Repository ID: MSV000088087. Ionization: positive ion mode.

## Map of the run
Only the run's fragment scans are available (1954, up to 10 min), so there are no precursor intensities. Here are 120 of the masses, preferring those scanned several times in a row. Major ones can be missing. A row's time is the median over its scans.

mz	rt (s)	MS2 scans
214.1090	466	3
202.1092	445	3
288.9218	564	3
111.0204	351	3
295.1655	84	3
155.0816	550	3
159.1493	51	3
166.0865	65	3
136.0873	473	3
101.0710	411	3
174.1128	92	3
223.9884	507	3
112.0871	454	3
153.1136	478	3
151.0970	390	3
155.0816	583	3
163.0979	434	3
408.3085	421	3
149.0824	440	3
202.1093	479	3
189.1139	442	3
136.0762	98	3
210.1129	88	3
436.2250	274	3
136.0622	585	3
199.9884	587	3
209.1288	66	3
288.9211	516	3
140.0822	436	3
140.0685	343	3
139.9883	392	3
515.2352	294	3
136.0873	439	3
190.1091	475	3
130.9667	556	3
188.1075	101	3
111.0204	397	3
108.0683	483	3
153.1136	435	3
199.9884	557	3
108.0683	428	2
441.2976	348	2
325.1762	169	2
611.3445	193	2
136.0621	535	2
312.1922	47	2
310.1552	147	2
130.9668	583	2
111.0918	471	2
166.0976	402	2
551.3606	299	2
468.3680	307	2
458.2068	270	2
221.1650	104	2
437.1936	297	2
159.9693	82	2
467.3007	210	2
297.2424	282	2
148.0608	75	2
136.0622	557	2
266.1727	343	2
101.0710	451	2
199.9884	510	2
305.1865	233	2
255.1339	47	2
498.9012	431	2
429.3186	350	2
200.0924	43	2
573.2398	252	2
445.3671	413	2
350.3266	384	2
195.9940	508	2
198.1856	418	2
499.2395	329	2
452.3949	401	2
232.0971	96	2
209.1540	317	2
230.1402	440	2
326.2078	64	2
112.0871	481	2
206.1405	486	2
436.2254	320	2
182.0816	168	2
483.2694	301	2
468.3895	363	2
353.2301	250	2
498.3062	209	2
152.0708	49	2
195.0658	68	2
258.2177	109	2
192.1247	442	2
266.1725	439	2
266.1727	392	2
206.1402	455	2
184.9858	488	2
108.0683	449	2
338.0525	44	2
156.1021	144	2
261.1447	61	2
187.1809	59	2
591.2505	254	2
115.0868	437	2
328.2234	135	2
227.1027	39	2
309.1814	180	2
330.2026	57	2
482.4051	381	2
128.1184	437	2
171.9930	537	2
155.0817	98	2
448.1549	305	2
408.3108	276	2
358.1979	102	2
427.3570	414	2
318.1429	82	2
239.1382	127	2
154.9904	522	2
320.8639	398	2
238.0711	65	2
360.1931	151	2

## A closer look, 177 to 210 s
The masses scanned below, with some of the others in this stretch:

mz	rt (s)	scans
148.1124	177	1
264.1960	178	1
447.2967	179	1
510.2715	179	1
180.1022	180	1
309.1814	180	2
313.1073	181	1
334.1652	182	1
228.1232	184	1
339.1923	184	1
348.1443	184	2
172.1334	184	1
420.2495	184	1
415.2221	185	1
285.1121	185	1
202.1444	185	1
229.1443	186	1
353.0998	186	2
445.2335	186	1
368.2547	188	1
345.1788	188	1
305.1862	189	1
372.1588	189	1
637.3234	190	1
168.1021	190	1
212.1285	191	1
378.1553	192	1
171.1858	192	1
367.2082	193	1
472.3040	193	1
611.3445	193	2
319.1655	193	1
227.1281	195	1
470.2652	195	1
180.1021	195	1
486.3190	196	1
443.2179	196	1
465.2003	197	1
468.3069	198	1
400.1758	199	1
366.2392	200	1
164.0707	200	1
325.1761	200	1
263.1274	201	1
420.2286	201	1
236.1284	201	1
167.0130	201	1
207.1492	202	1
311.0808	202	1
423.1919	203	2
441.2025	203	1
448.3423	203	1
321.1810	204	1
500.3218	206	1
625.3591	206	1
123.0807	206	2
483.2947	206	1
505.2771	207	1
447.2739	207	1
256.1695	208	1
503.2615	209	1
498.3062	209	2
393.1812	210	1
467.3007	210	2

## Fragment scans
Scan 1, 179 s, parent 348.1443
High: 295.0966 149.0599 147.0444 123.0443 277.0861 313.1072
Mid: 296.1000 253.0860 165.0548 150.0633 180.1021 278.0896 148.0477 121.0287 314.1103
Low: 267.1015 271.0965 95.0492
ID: C18H22NO6+; most likely C18H18O6 as [M+NH4]+. No structure assigned. Estimated probability 0.99.
Fragment ions: m/z 313.1072 C18H17O5+ loss of H2O + NH3; m/z 295.0966 C18H15O4+ loss of 2 H2O + NH3; m/z 277.0861 C18H13O3+; m/z 253.0860 C16H13O3+; m/z 180.1021 C10H14NO2+; m/z 165.0548 C9H9O3+; m/z 149.0599 C9H9O2+; m/z 147.0444 C9H7O2+; m/z 123.0443 C7H7O2+; m/z 121.0287 C7H5O2+
Candidates for C18H18O6 [M+NH4]+, with the chance of each: O=C(O)CC(c1cccc(O)c1)C(CC(=O)O)c1cccc(O)c1 (in silico), p=12%; O=C(O)CCc1ccc(Oc2cc(CCC(=O)O)ccc2O)cc1, p=4%; something else, p=84%

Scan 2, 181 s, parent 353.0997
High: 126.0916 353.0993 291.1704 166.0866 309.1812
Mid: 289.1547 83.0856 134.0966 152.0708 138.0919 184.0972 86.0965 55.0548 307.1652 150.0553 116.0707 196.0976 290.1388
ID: Comes out with scan 1, and together they fit one molecule, C18H18O6, as [M+NH4]+ there and [M+Na]+ here. Going by this scan only: By mass alone: 152.0708 C8H10NO2+, 138.0919 C8H12NO+, 134.0966 C9H12N+, 126.0916 C7H12NO+, 116.0707 C5H10NO2+, 86.0965 C5H12N+, 83.0856 C6H11+, 55.0548 C4H7+.

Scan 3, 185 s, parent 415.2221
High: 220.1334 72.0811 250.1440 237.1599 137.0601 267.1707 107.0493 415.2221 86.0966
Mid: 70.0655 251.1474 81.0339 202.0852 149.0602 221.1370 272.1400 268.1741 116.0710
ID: C23H31N2O5+; most likely C23H30N2O5 as [M+H]+. No structure assigned. Estimated probability 0.96. Likely class: Phenols.
Fragment ions: m/z 415.2221 C23H31N2O5+ (precursor); m/z 267.1707 C14H23N2O3+; m/z 250.1440 C14H20NO3+; m/z 237.1599 C13H21N2O2+; m/z 220.1334 C13H18NO2+; m/z 149.0602 C9H9O2+; m/z 137.0601 C8H9O2+; m/z 116.0710 C5H10NO2+; m/z 107.0493 C7H7O+; m/z 86.0966 C5H12N+; m/z 81.0339 C5H5O+; m/z 72.0811 C4H10N+; m/z 70.0655 C4H8N+
Candidates for C23H30N2O5 [M+H]+, with the chance of each: COc1cc(CCC(=O)NCCCCNC(=O)CCc2ccc(O)cc2)ccc1O (in silico), p=21%; something else, p=79%

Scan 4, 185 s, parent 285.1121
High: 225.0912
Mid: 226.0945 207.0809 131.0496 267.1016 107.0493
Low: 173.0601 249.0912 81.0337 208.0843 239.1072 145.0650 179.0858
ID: Composition C17H17O4+; not identified further. Estimated probability 1.00.
Fragment ions: m/z 267.1016 C17H15O3+ loss of H2O; m/z 249.0912 C17H13O2+ loss of 2 H2O; m/z 225.0912 C15H13O2+ loss of C2H4O2; m/z 207.0809 C15H11O+ loss of C2H6O3; m/z 173.0601 C11H9O2+; m/z 131.0496 C9H7O+; m/z 107.0493 C7H7O+; m/z 81.0337 C5H5O+

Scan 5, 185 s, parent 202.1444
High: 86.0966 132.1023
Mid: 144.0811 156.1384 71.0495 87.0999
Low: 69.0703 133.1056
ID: C10H20NO3+; most likely C10H19NO3 as [M+H]+. No structure assigned. Estimated probability 0.98. Likely class: Carboxylic acids and derivatives.
Fragment ions: m/z 156.1384 C9H18NO+ loss of CH2O2; m/z 132.1023 C6H14NO2+ loss of C4H6O; m/z 86.0966 C5H12N+; m/z 71.0495 C4H7O+

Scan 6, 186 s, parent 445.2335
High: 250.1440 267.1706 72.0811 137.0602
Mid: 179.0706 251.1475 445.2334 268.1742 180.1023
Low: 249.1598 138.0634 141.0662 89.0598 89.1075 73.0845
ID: Tentatively JBIR-94, COc1cc(CCC(=O)NCCCCNC(=O)CCc2ccc(O)c(OC)c2)ccc1O (C24H32N2O6, [M+H]+). Estimated probability 0.70. Likely class: Phenols.
Fragment ions: m/z 445.2334 C24H33N2O6+ (precursor); m/z 267.1706 C14H23N2O3+; m/z 250.1440 C14H20NO3+; m/z 249.1598 C14H21N2O2+; m/z 180.1023 C10H14NO2+; m/z 179.0706 C10H11O3+; m/z 137.0602 C8H9O2+; m/z 72.0811 C4H10N+
Candidates for C24H32N2O6 [M+H]+, with the chance of each: JBIR-94, COc1cc(CCC(=O)NCCCCNC(=O)CCc2ccc(O)c(OC)c2)ccc1O, p=70%; something else, p=30%

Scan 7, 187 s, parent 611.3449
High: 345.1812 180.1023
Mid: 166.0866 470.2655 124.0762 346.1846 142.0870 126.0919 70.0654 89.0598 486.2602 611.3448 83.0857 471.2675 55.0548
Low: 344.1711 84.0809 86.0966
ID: C33H47N4O7+; most likely C33H46N4O7 as [M+H]+. No structure assigned. Estimated probability 0.85. Likely class: Tetrapyrroles and derivatives.
Fragment ions: m/z 611.3448 C33H47N4O7+ (precursor); m/z 486.2602 C26H36N3O6+; m/z 470.2655 C26H36N3O5+; m/z 345.1812 C19H25N2O4+; m/z 344.1711 C16H26NO7+; m/z 180.1023 C10H14NO2+; m/z 166.0866 C9H12NO2+; m/z 142.0870 C7H12NO2+; m/z 126.0919 C7H12NO+; m/z 124.0762 C7H10NO+; m/z 86.0966 C5H12N+; m/z 84.0809 C5H10N+; m/z 83.0857 C6H11+; m/z 70.0654 C4H8N+; m/z 55.0548 C4H7+
Candidates for C33H46N4O7 [M+H]+, with the chance of each: CCC1C(C=C2NC(Cc3[nH]c(CC4NC(=O)C(C(C)O)=C4C)c(C)c3CCC(=O)O)=C(CCC(=O)O)C2C)NC(=O)C1C, p=9%; CCC1C(CC2=NC(Cc3[nH]c(CC4NC(=O)C(CCO)=C4C)c(C)c3CCC(=O)O)C(CCC(=O)O)=C2C)NC(=O)C1C (in silico), p=7%; CCC1=C(C)C(Cc2[nH]c(Cc3[nH]c(CC4NC(=O)C(C)C4CCO)c(C)c3CCC(=O)O)c(CCC(=O)O)c2C)NC1=O (in silico), p=4%; something else, p=80%

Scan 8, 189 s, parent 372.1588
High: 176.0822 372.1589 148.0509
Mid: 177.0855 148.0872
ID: Best structure, with high confidence: Trazodone, O=c1n(CCCN2CCN(c3cccc(Cl)c3)CC2)nc2ccccn12 (C19H22ClN5O, [M+H]+). Estimated probability 1.00. Likely class: Diazinanes.
Fragment ions: m/z 372.1589 C19H23ClN5O+ (precursor); m/z 176.0822 C9H10N3O+ (piece *CCCn1nc2ccccn2c1=O); m/z 148.0872 C8H10N3+; m/z 148.0509 C7H6N3O+ (piece *Cn1nc2ccccn2c1=O)
Candidates for C19H22ClN5O [M+H]+, with the chance of each: Trazodone, O=c1n(CCCN2CCN(c3cccc(Cl)c3)CC2)nc2ccccn12, p=100%; something else, p=0%

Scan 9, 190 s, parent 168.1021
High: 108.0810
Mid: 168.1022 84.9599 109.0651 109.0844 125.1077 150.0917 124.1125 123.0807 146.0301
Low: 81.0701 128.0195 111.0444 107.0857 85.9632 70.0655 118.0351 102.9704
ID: C9H14NO2+; most likely C9H13NO2 as [M+H]+. No structure assigned. Estimated probability 0.94.
Fragment ions: m/z 168.1022 C9H14NO2+ (precursor); m/z 150.0917 C9H12NO+ loss of H2O; m/z 124.1125 C8H14N+ loss of CO2; m/z 123.0807 C8H11O+ loss of CH3NO; m/z 109.0651 C7H9O+ loss of C2H5NO; m/z 108.0810 C7H10N+ loss of C2H4O2; m/z 81.0701 C6H9+ loss of C3H5NO2

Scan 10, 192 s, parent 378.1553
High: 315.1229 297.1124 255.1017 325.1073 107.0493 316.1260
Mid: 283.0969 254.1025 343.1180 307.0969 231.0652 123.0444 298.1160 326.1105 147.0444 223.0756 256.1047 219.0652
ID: C19H24NO7+; most likely C19H20O7 as [M+NH4]+. No structure assigned. Estimated probability 0.96.
Fragment ions: m/z 343.1180 C19H19O6+ loss of H2O + NH3; m/z 325.1073 C19H17O5+ loss of 2 H2O + NH3; m/z 315.1229 C18H19O5+ loss of CH5NO2; m/z 307.0969 C19H15O4+; m/z 297.1124 C18H17O4+; m/z 283.0969 C17H15O4+; m/z 255.1017 C16H15O3+; m/z 254.1025 C12H16NO5+; m/z 231.0652 C13H11O4+; m/z 219.0652 C12H11O4+; m/z 147.0444 C9H7O2+; m/z 123.0444 C7H7O2+; m/z 107.0493 C7H7O+

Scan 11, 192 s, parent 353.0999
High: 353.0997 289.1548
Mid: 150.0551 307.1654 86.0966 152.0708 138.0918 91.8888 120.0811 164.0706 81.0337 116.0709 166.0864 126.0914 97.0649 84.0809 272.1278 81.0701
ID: This mass peaks at the same time as that of scan 1, and together they fit one molecule, C18H18O6, as [M+NH4]+ there and [M+Na]+ here. Going by this scan only: By mass alone: 152.0708 C8H10NO2+, 138.0918 C8H12NO+, 126.0914 C7H12NO+, 120.0811 C8H10N+, 116.0709 C5H10NO2+, 97.0649 C6H9O+, 86.0966 C5H12N+, 84.0809 C5H10N+, 81.0701 C6H9+, 81.0337 C5H5O+.

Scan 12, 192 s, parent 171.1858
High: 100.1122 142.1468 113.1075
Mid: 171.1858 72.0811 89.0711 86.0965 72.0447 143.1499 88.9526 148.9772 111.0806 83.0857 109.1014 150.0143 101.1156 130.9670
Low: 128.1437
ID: C10H23N2+; most likely C10H22N2 as [M+H]+. No structure assigned. Estimated probability 0.87.
Fragment ions: m/z 171.1858 C10H23N2+ (precursor); m/z 128.1437 C8H18N+ loss of C2H5N; m/z 113.1075 C6H13N2+ loss of C4H10; m/z 100.1122 C6H14N+ loss of C4H9N; m/z 86.0965 C5H12N+ loss of C5H11N; m/z 83.0857 C6H11+ loss of C4H12N2; m/z 72.0811 C4H10N+ loss of C6H13N
Candidates for C10H22N2 [M+H]+, with the chance of each: N,N,N',N'-tetraethylethene-1,2-diamine, CCN(C=CN(CC)CC)CC, p=15%; something else, p=85%

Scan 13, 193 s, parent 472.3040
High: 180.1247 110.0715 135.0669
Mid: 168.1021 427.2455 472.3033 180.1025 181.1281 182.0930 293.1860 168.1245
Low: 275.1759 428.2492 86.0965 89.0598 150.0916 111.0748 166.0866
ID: Precursor loses C2H7N to 427.2455. By mass alone: 168.1245 C7H14N5+, 135.0669 C6H7N4+, 110.0715 C5H8N3+.

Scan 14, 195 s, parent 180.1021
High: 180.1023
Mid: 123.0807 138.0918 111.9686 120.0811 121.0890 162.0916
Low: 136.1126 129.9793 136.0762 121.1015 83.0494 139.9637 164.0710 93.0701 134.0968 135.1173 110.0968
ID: Composition C10H14NO2+; not identified further. This scan alone may not settle the call. Estimated probability 0.98.
Fragment ions: m/z 180.1023 C10H14NO2+ (precursor); m/z 164.0710 C9H10NO2+ loss of CH4; m/z 162.0916 C10H12NO+ loss of H2O; m/z 138.0918 C8H12NO+ loss of C2H2O; m/z 136.1126 C9H14N+ loss of CO2; m/z 136.0762 C8H10NO+ loss of C2H4O; m/z 134.0968 C9H12N+ loss of CH2O2; m/z 123.0807 C8H11O+ loss of C2H3NO; m/z 121.1015 C9H13+ loss of CHNO2; m/z 121.0890 C8H11N+•; m/z 120.0811 C8H10N+ loss of C2H4O2; m/z 110.0968 C7H12N+ loss of C3H2O2; m/z 93.0701 C7H9+ loss of C3H5NO2; m/z 83.0494 C5H7O+ loss of C5H7NO

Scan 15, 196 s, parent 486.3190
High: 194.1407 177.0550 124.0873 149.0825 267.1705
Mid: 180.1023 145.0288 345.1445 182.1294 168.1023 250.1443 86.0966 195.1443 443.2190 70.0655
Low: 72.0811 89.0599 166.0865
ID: By mass alone: 168.1023 C9H14NO2+, 149.0825 C7H9N4+, 124.0873 C6H10N3+, 86.0966 C5H12N+, 70.0655 C4H8N+.

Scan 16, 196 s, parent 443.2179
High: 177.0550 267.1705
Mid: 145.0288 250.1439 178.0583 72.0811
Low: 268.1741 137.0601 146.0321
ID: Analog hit: Diferuloyl putrescine | COc1cc(C=CC(=O)NCCCCNC(=O)C=Cc2ccc(O)c(OC)c2)ccc1O | [M+H]+ | delta +2.0157 | +H2. Formula C24H30N2O6, [M+H]+. Probably two more hydrogens (a reduced form); the site is not known. The link is tentative.
Fragment ions: m/z 267.1705 C14H23N2O3+; m/z 250.1439 C14H20NO3+; m/z 177.0550 C10H9O3+; m/z 145.0288 C9H5O2+

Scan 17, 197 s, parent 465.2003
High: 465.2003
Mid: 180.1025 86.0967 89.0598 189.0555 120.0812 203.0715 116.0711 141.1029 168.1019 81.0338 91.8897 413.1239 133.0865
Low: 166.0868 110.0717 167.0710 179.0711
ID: Comes out with scan 16, and together they fit one molecule, C24H30N2O6, as [M+H]+ there and [M+Na]+ here. That would make the ion C24H30N2NaO6+.
Fragment ions: m/z 465.2003 C24H30N2NaO6+ (precursor); m/z 203.0715 C12H11O3+; m/z 189.0555 C11H9O3+; m/z 180.1025 C10H14NO2+; m/z 179.0711 C10H11O3+; m/z 168.1019 C9H14NO2+; m/z 167.0710 C9H11O3+; m/z 166.0868 C9H12NO2+; m/z 141.1029 C7H13N2O+; m/z 120.0812 C8H10N+; m/z 116.0711 C5H10NO2+; m/z 86.0967 C5H12N+; m/z 81.0338 C5H5O+

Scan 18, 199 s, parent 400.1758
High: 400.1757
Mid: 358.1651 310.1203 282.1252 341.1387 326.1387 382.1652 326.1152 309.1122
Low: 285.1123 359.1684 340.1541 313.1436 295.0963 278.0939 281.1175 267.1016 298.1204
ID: Colchicine, C22H25NO6, [M+H]+, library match (level 2). SMILES COc1cc2c(c(OC)c1OC)-c1ccc(OC)c(=O)cc1C(N=C(C)O)CC2. (Hydrocarbon derivatives > Tropones).
Fragment ions: m/z 400.1757 C22H26NO6+ (precursor); m/z 382.1652 C22H24NO5+ loss of H2O; m/z 358.1651 C20H24NO5+ loss of C2H2O; m/z 341.1387 C20H21O5+ (piece *C1CCc2cc(OC)c(OC)c(OC)c2-c2ccc(OC)c(=O)cc21); m/z 340.1541 C20H22NO4+ loss of C2H4O2; m/z 326.1387 C19H20NO4+ loss of C3H6O2; m/z 326.1152 C19H18O5+•; m/z 313.1436 C19H21O4+ loss of C3H5NO2; m/z 310.1203 C19H18O4+•; m/z 309.1122 C19H17O4+ loss of C3H9NO2; m/z 298.1204 C18H18O4+•; m/z 295.0963 C18H15O4+; m/z 285.1123 C17H17O4+; m/z 282.1252 C18H18O3+•; m/z 281.1175 C18H17O3+; m/z 278.0939 C18H14O3+•; m/z 267.1016 C17H15O3+

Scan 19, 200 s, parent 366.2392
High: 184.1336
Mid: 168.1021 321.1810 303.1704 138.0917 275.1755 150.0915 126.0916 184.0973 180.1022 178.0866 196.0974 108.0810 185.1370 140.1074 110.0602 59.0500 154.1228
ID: Formula C19H31N3O4 ([M+H]+), rings plus double bonds: 6. No structure assigned.
Fragment ions: m/z 321.1810 C17H25N2O4+ loss of C2H7N; m/z 303.1704 C17H23N2O3+; m/z 275.1755 C16H23N2O2+ loss of C3H9NO2; m/z 196.0974 C10H14NO3+; m/z 184.1336 C10H18NO2+; m/z 184.0973 C9H14NO3+; m/z 180.1022 C10H14NO2+; m/z 178.0866 C10H12NO2+; m/z 168.1021 C9H14NO2+; m/z 154.1228 C9H16NO+; m/z 150.0915 C9H12NO+; m/z 140.1074 C8H14NO+; m/z 138.0917 C8H12NO+; m/z 126.0916 C7H12NO+; m/z 110.0602 C6H8NO+; m/z 108.0810 C7H10N+; m/z 59.0500 C3H7O+

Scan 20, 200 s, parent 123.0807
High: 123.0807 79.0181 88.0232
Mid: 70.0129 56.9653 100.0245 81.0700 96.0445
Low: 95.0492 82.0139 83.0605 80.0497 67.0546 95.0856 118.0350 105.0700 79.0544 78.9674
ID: C8H11O+; most likely C8H10O as [M+H]+. No structure assigned. Estimated probability 0.98.
Fragment ions: m/z 123.0807 C8H11O+ (precursor); m/z 95.0856 C7H11+ loss of CO; m/z 95.0492 C6H7O+ loss of C2H4; m/z 81.0700 C6H9+ loss of C2H2O; m/z 79.0181 C5H3O+ loss of C3H8; m/z 67.0546 C5H7+ loss of C3H4O

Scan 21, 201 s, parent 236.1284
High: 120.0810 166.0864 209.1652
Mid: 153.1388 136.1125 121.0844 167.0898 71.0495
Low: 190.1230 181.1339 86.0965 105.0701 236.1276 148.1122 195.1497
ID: C13H17NO3, [M+H]+: Phe-C4:0 or an isomer (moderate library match). CCCC(=O)NC(Cc1ccccc1)C(=O)O.
Fragment ions: m/z 236.1276 C13H18NO3+ (precursor); m/z 190.1230 C12H16NO+ loss of CH2O2; m/z 166.0864 C9H12NO2+ loss of C4H6O; m/z 120.0810 C8H10N+; m/z 71.0495 C4H7O+

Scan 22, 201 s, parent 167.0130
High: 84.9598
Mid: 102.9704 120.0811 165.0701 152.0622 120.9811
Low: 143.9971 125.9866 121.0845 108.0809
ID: Probably not a sample metabolite as such: calcium adduct ion, CaC5H7N2O2+. Estimated probability 0.86.

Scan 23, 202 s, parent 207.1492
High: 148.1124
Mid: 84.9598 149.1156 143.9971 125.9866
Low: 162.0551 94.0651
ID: Best ion formula, uncertain: C12H19N2O+. The call may need more than this one scan. Estimated probability 0.83.
Fragment ions: m/z 148.1124 C10H14N+ loss of C2H5NO

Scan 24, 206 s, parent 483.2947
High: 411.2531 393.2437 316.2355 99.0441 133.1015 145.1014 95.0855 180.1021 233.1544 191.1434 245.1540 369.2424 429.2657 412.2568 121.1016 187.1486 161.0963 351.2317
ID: By mass alone: 145.1014 C11H13+, 133.1015 C10H13+, 121.1016 C9H13+, 99.0441 C5H7O2+, 95.0855 C7H11+.

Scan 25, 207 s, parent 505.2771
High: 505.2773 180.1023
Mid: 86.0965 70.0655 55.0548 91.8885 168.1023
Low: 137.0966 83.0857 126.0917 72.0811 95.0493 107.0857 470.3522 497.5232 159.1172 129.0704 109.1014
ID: Formula candidates: C24H45N2O5S2+, score 0.11. By mass alone: 159.1172 C12H15+, 137.0966 C9H13O+, 129.0704 C10H9+, 126.0917 C7H12NO+, 109.1014 C8H13+, 107.0857 C8H11+, 95.0493 C6H7O+, 86.0965 C5H12N+, 83.0857 C6H11+, 72.0811 C4H10N+, 70.0655 C4H8N+, 55.0548 C4H7+.

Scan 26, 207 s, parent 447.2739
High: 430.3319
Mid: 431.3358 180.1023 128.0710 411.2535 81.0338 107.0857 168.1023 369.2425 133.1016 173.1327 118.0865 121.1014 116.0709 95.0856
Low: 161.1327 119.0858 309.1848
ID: Best ion formula, uncertain: C26H39O6+. Some main peaks are unassigned, so the spectrum may be mixed.

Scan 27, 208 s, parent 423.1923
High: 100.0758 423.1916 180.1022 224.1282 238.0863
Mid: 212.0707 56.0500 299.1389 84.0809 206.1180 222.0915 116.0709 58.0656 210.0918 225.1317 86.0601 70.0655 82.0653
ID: Composition C24H27N2O5+; not identified further. Estimated probability 1.00. Likely class: Indoles and derivatives.
Fragment ions: m/z 423.1916 C24H27N2O5+ (precursor); m/z 299.1389 C17H19N2O3+; m/z 238.0863 C15H12NO2+; m/z 224.1282 C12H18NO3+; m/z 222.0915 C15H12NO+; m/z 212.0707 C13H10NO2+; m/z 210.0918 C14H12NO+; m/z 206.1180 C12H16NO2+; m/z 180.1022 C10H14NO2+; m/z 116.0709 C5H10NO2+; m/z 100.0758 C5H10NO+; m/z 86.0601 C4H8NO+; m/z 84.0809 C5H10N+; m/z 82.0653 C5H8N+; m/z 70.0655 C4H8N+; m/z 58.0656 C3H8N+; m/z 56.0500 C3H6N+

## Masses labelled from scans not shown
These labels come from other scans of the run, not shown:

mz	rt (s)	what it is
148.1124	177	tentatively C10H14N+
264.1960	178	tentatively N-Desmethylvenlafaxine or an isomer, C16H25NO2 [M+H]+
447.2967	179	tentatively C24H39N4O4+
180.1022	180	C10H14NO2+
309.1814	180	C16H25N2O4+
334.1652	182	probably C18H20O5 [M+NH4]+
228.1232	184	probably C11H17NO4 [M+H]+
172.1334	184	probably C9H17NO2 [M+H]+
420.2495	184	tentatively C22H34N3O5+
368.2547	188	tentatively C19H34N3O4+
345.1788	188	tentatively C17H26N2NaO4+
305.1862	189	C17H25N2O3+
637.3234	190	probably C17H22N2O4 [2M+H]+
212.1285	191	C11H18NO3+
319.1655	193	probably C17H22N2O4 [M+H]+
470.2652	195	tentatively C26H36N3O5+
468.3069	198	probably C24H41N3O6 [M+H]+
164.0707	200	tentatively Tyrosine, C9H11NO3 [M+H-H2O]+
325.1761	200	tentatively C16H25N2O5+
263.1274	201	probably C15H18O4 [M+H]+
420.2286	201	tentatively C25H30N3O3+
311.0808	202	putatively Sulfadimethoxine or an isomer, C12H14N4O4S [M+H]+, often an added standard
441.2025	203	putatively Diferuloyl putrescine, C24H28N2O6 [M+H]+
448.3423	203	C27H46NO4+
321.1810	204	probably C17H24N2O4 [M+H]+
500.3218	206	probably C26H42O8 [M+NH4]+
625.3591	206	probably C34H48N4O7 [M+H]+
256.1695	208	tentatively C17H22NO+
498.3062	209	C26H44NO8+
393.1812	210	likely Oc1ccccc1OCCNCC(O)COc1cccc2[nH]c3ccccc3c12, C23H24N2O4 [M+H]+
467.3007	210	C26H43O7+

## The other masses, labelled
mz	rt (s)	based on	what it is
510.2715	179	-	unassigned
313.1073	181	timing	probably [M+H-H2O]+ of the molecule that gives 348.1443 (C18H18O6)
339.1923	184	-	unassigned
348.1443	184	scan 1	probably C18H18O6 [M+NH4]+
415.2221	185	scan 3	probably C23H30N2O5 [M+H]+
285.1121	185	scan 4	C17H17O4+
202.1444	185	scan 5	probably C10H19NO3 [M+H]+
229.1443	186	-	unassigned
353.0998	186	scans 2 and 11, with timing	probably [M+Na]+ of the molecule that gives 348.1443 (C18H18O6)
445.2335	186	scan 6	tentatively JBIR-94, C24H32N2O6 [M+H]+
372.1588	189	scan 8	Trazodone, C19H22ClN5O [M+H]+
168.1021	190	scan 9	probably C9H13NO2 [M+H]+
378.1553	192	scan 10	probably C19H20O7 [M+NH4]+
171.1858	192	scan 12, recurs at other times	probably C10H22N2 [M+H]+ (perhaps background, or a peak's tail)
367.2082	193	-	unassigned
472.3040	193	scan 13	unassigned
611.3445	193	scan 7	probably C33H46N4O7 [M+H]+
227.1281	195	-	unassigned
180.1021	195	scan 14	probably C10H14NO2+
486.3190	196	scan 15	unassigned
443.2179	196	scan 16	probably C24H30N2O6 [M+H]+
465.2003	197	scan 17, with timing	probably [M+Na]+ of the molecule that gives 443.2179 (C24H30N2O6)
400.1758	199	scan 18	putatively Colchicine, C22H25NO6 [M+H]+
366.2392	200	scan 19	probably C19H31N3O4 [M+H]+
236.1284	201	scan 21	tentatively Phe-C4:0 or an isomer, C13H17NO3 [M+H]+
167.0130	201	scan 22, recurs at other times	probably a calcium adduct ion (perhaps background, or a peak's tail)
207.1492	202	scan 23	tentatively C12H19N2O+
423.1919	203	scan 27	C24H27N2O5+
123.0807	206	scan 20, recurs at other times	probably C8H10O [M+H]+ (perhaps background, or a peak's tail)
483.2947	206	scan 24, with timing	probably [M+H]+ of the molecule that gives 500.3218 (C26H42O8)
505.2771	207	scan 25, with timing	probably [M+Na]+ of the molecule that gives 500.3218 (C26H42O8)
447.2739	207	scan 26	tentatively C26H39O6+ (the spectrum may be mixed)
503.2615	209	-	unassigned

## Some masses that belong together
- At 184 s, 3 masses probably come from one molecule, C18H18O6: 348.1443 [M+NH4]+, 353.0998 [M+Na]+ and 313.1073 [M+H-H2O]+.
- At 196 s, 2 masses probably come from one molecule, C24H30N2O6: 443.2179 [M+H]+ and 465.2003 [M+Na]+.
- At 206 s, 3 masses probably come from one molecule, C26H42O8: 500.3218 [M+NH4]+, 483.2947 [M+H]+ and 505.2771 [M+Na]+.